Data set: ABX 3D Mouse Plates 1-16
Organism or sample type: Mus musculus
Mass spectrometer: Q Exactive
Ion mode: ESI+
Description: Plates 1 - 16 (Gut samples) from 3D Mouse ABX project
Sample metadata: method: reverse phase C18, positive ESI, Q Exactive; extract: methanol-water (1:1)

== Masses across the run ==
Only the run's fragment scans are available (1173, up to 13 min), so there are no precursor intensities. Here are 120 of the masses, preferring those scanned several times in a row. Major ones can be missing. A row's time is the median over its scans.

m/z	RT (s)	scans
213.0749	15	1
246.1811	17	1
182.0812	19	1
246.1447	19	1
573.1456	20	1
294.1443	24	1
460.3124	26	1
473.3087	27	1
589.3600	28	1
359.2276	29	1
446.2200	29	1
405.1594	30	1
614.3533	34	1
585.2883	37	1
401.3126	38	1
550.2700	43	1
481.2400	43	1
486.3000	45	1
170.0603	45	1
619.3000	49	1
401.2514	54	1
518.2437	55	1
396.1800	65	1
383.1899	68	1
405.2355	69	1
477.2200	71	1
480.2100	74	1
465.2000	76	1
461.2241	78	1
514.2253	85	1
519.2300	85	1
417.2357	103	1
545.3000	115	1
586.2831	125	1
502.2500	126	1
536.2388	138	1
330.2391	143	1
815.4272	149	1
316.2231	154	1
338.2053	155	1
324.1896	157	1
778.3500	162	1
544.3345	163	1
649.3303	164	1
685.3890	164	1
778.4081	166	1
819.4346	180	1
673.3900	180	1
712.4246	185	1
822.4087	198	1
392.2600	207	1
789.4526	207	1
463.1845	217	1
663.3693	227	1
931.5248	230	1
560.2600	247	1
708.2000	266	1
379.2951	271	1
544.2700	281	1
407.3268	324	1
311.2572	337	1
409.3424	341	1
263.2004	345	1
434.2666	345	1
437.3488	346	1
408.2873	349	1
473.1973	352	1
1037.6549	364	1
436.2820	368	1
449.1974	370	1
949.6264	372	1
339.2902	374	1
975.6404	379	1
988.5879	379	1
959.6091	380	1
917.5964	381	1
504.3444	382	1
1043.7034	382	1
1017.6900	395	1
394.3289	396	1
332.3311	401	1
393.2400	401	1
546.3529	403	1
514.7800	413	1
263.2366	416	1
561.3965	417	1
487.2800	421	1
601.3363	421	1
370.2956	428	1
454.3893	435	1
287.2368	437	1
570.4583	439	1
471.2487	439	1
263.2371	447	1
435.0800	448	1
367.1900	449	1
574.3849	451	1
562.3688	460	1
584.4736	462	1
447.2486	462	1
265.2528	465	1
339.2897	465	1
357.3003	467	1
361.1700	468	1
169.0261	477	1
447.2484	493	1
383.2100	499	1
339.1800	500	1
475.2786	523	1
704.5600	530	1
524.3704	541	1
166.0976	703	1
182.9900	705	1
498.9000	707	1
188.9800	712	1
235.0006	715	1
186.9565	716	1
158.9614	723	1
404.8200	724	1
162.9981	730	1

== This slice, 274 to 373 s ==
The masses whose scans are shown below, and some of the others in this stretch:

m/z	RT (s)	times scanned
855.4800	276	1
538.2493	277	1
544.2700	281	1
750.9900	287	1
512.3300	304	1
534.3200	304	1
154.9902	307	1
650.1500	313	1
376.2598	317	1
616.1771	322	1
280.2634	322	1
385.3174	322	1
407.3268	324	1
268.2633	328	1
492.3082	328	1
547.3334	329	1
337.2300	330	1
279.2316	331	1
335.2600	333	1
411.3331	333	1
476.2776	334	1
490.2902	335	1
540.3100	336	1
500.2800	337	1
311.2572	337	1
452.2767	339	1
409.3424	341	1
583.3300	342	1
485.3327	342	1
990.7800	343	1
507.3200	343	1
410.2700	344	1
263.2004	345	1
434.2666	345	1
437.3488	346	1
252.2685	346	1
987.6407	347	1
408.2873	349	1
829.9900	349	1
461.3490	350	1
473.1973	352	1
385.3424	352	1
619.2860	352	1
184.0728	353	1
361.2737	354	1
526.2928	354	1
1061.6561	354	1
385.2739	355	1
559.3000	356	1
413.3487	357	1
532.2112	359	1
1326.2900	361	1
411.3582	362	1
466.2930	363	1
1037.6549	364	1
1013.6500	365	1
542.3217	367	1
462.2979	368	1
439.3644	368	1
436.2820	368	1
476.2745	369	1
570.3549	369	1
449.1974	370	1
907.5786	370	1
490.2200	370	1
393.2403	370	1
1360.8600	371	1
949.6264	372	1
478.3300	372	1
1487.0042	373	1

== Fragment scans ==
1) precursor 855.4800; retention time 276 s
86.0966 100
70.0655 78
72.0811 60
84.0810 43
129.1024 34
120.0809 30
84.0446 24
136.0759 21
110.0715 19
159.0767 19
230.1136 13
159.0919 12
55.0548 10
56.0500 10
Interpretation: By mass alone: 120.0809 C8H10N+, 86.0966 C5H12N+, 84.0810 C5H10N+, 72.0811 C4H10N+, 70.0655 C4H8N+.

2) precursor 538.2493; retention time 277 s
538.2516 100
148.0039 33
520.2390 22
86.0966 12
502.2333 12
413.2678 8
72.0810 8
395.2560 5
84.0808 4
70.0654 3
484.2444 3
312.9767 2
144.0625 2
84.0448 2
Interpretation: Precursor loses H2O to 520.2390. By mass alone: 86.0966 C5H12N+, 84.0808 C5H10N+, 84.0448 C4H6NO+, 72.0810 C4H10N+, 70.0654 C4H8N+.

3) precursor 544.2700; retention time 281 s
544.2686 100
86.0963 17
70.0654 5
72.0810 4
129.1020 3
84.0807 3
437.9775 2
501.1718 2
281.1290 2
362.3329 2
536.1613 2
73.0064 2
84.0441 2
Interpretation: Ion formula probably C28H43NNaO6S+. Another ion of the same compound would help confirm this. (p = 0.66)

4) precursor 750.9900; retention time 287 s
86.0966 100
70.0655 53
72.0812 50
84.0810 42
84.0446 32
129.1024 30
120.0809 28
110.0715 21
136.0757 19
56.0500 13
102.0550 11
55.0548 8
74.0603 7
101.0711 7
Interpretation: By mass alone: 86.0966 C5H12N+, 84.0810 C5H10N+, 84.0446 C4H6NO+, 72.0812 C4H10N+, 70.0655 C4H8N+.

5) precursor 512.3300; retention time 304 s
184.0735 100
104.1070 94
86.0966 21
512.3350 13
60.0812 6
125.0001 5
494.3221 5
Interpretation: By mass alone: 104.1070 C5H14NO+, 86.0966 C5H12N+, 60.0812 C3H10N+.

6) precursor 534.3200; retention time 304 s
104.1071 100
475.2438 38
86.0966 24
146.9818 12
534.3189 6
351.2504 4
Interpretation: A weak lead: LPC 16:0;O, C24H50NO8P, [M+Na]+. (p = 0.97)

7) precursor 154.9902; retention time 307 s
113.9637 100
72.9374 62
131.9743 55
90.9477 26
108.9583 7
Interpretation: Likely inorganic or metal-containing ion. (p = 0.80)

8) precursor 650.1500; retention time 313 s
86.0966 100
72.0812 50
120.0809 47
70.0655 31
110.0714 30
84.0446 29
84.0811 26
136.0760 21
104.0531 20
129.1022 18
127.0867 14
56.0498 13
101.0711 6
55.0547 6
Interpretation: By mass alone: 120.0809 C8H10N+, 110.0714 C5H8N3+, 86.0966 C5H12N+, 72.0812 C4H10N+, 70.0655 C4H8N+.

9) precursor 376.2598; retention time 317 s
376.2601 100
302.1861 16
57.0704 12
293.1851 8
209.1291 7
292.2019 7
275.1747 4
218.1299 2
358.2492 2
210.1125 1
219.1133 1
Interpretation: [M+H]+ of C21H33N3O3, probably CC(C)(C)C(=O)Nc1cc(NC(=O)C(C)(C)C)cc(NC(=O)C(C)(C)C)c1. (p = 0.76). Class: Benzene and substituted derivatives.
Candidates for C21H33N3O3 [M+H]+, with the chance of each:
  CC(C)(C)C(=O)Nc1cc(NC(=O)C(C)(C)C)cc(NC(=O)C(C)(C)C)c1: 0.76
  none of these: 0.24

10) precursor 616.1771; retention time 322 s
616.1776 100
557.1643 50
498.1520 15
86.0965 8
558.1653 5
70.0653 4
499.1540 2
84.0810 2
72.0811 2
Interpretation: By mass alone: 86.0965 C5H12N+, 70.0653 C4H8N+.

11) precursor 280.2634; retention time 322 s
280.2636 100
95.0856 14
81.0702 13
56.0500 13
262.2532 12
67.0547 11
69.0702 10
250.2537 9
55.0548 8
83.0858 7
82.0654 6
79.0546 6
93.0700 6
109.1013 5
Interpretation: A weak lead: SPB 18:2;O2, C18H35NO2, [M+H-H2O]+. (p = 0.67)

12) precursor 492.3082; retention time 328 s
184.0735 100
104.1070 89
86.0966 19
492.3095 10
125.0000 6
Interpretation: A weak lead: LPC 16:2, C24H46NO7P, [M+H]+. (p = 0.66)

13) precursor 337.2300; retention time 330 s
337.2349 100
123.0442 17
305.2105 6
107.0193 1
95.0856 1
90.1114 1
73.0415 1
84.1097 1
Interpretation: By mass alone: 123.0442 C7H7O2+, 95.0856 C7H11+.

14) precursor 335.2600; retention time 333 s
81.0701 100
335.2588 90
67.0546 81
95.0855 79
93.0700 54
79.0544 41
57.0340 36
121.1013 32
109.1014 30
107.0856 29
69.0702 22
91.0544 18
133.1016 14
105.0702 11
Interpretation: A weak lead: MG 18:3, C21H36O4, [M+H-H2O]+. (p = 0.68)

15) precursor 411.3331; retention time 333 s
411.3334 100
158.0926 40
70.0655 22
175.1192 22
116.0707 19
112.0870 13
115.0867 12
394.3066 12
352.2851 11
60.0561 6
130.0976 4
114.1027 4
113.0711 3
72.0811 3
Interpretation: A weak lead: FA 16:1 amide of arginine, C22H42N4O3, [M+H]+. (p = 0.79)

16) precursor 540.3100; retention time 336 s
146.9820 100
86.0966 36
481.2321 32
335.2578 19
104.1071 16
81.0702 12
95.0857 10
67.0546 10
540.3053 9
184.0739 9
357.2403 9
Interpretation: By mass alone: 104.1071 C5H14NO+, 95.0857 C7H11+, 86.0966 C5H12N+, 81.0702 C6H9+, 67.0546 C5H7+.

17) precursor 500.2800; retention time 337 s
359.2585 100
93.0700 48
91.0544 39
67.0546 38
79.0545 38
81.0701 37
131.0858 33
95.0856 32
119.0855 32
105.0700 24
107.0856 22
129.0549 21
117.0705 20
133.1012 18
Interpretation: Ion formula C25H43NO7P+; adduct and structure open. (p = 1.00)

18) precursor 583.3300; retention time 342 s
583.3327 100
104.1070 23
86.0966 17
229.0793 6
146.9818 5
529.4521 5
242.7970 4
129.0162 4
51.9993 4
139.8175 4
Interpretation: By mass alone: 104.1070 C5H14NO+, 86.0966 C5H12N+.

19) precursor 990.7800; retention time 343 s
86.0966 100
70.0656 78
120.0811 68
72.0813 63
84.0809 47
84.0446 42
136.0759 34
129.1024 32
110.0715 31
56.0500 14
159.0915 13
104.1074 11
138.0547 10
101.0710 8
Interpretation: By mass alone: 120.0811 C8H10N+, 86.0966 C5H12N+, 84.0809 C5H10N+, 72.0813 C4H10N+, 70.0656 C4H8N+.

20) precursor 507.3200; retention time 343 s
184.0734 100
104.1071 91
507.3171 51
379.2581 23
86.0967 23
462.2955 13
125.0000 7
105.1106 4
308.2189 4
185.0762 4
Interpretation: By mass alone: 104.1071 C5H14NO+, 86.0967 C5H12N+.

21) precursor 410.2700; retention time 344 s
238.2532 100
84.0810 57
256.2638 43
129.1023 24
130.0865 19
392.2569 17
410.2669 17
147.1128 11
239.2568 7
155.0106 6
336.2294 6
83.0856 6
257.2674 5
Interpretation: Candidate ion formulas, none certain: C26H36NO3+, score 0.84. By mass alone: 130.0865 C6H12NO2+, 84.0810 C5H10N+, 83.0856 C6H11+.

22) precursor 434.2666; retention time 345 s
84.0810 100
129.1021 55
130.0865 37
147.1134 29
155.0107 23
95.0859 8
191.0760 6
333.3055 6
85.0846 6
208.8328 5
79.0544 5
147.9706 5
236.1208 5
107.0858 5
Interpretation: A weak lead: CAR 16:2, C23H41NO4, [M+K]+. Another ion of the same compound would help confirm this. (p = 0.60)

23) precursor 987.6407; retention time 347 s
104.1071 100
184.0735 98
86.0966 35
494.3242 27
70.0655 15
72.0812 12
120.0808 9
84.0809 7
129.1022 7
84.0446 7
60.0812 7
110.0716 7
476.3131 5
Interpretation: Ion formula probably C48H97N2O14P2+. (p = 0.88) Class: Glycerophospholipids.

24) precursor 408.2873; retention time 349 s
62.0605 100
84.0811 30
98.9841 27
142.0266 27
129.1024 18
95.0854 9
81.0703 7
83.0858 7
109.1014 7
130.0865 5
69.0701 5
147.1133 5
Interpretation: Candidate ion formulas, none certain: C20H43NO5P+, score 0.67; C22H38N3O4+, score 0.11. If right, neutral C20H42NO5P, [M+H]+. By mass alone: 95.0854 C7H11+, 84.0811 C5H10N+, 83.0858 C6H11+, 81.0703 C6H9+, 62.0605 C2H8NO+.

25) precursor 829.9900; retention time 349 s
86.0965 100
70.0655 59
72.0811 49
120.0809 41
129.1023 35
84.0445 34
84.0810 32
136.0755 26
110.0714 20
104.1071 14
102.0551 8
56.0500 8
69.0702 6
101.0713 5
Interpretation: By mass alone: 120.0809 C8H10N+, 86.0965 C5H12N+, 84.0445 C4H6NO+, 72.0811 C4H10N+, 70.0655 C4H8N+.

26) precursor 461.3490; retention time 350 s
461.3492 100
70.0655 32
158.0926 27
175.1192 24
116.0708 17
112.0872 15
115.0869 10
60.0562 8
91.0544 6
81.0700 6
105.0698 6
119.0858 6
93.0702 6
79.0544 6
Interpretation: Likely the lipid FA 20:4 amide of arginine (C26H44N4O3, [M+H]+). (p = 0.79)

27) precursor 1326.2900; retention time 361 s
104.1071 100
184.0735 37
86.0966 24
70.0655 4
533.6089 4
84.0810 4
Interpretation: By mass alone: 104.1071 C5H14NO+, 86.0966 C5H12N+.

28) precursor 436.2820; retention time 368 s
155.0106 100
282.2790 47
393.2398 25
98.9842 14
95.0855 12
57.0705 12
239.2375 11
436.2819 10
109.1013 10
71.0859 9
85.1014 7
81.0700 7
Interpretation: Ion formula C21H43NO6P+; adduct and structure open. (p = 0.95)

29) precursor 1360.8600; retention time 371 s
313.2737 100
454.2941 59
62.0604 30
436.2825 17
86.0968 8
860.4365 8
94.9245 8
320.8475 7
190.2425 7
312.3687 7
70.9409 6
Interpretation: By mass alone: 86.0968 C5H12N+, 62.0604 C2H8NO+.

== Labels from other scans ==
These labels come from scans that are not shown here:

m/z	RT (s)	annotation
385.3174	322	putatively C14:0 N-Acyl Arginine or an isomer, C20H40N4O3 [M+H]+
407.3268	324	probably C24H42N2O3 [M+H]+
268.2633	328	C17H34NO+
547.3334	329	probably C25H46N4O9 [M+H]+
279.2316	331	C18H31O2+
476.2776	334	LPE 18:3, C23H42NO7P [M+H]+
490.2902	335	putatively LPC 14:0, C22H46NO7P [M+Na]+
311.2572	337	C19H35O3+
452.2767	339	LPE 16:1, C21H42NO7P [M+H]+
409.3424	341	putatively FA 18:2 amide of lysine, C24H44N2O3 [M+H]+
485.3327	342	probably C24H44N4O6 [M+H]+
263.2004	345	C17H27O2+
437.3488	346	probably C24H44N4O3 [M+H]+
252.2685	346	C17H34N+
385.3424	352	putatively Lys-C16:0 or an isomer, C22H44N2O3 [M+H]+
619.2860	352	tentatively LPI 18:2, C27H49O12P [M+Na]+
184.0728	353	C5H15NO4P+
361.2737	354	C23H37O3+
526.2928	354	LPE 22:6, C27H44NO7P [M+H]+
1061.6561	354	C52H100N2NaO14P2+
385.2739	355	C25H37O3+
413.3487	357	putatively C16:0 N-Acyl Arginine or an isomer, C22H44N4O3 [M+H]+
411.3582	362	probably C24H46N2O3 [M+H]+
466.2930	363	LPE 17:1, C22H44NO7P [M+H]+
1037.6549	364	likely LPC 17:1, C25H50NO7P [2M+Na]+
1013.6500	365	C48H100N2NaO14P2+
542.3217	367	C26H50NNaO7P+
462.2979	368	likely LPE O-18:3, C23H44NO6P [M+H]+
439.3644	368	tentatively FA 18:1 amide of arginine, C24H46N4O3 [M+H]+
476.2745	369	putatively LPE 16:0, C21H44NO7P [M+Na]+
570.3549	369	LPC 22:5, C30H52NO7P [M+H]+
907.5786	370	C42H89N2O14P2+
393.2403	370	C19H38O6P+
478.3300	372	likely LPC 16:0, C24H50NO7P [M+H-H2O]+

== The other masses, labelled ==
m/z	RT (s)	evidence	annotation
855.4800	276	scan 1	unlabelled
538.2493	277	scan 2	unlabelled
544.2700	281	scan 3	tentatively C28H43NNaO6S+
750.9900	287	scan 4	unlabelled
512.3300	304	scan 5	unlabelled
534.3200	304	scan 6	tentatively LPC 16:0;O, C24H50NO8P [M+Na]+
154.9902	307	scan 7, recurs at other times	probably an inorganic or metal-containing ion (perhaps background, or a peak's tail)
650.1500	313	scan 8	unlabelled
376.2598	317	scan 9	likely CC(C)(C)C(=O)Nc1cc(NC(=O)C(C)(C)C)cc(NC(=O)C(C)(C)C)c1, C21H33N3O3 [M+H]+, usually a lab contaminant
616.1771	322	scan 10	unlabelled
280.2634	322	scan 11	tentatively SPB 18:2;O2, C18H35NO2 [M+H-H2O]+
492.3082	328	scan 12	tentatively LPC 16:2, C24H46NO7P [M+H]+
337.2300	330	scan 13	unlabelled
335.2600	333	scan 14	tentatively MG 18:3, C21H36O4 [M+H-H2O]+
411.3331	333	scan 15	tentatively FA 16:1 amide of arginine, C22H42N4O3 [M+H]+
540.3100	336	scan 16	unlabelled
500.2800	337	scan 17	C25H43NO7P+
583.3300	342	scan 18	unlabelled
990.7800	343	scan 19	unlabelled
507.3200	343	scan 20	unlabelled
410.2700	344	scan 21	unlabelled
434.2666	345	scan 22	tentatively CAR 16:2, C23H41NO4 [M+K]+
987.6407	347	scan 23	tentatively C48H97N2O14P2+
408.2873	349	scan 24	unlabelled
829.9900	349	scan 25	unlabelled
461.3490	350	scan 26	likely FA 20:4 amide of arginine, C26H44N4O3 [M+H]+
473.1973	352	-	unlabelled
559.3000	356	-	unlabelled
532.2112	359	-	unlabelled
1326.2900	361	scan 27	unlabelled
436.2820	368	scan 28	C21H43NO6P+
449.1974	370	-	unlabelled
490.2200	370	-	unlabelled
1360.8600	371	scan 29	unlabelled
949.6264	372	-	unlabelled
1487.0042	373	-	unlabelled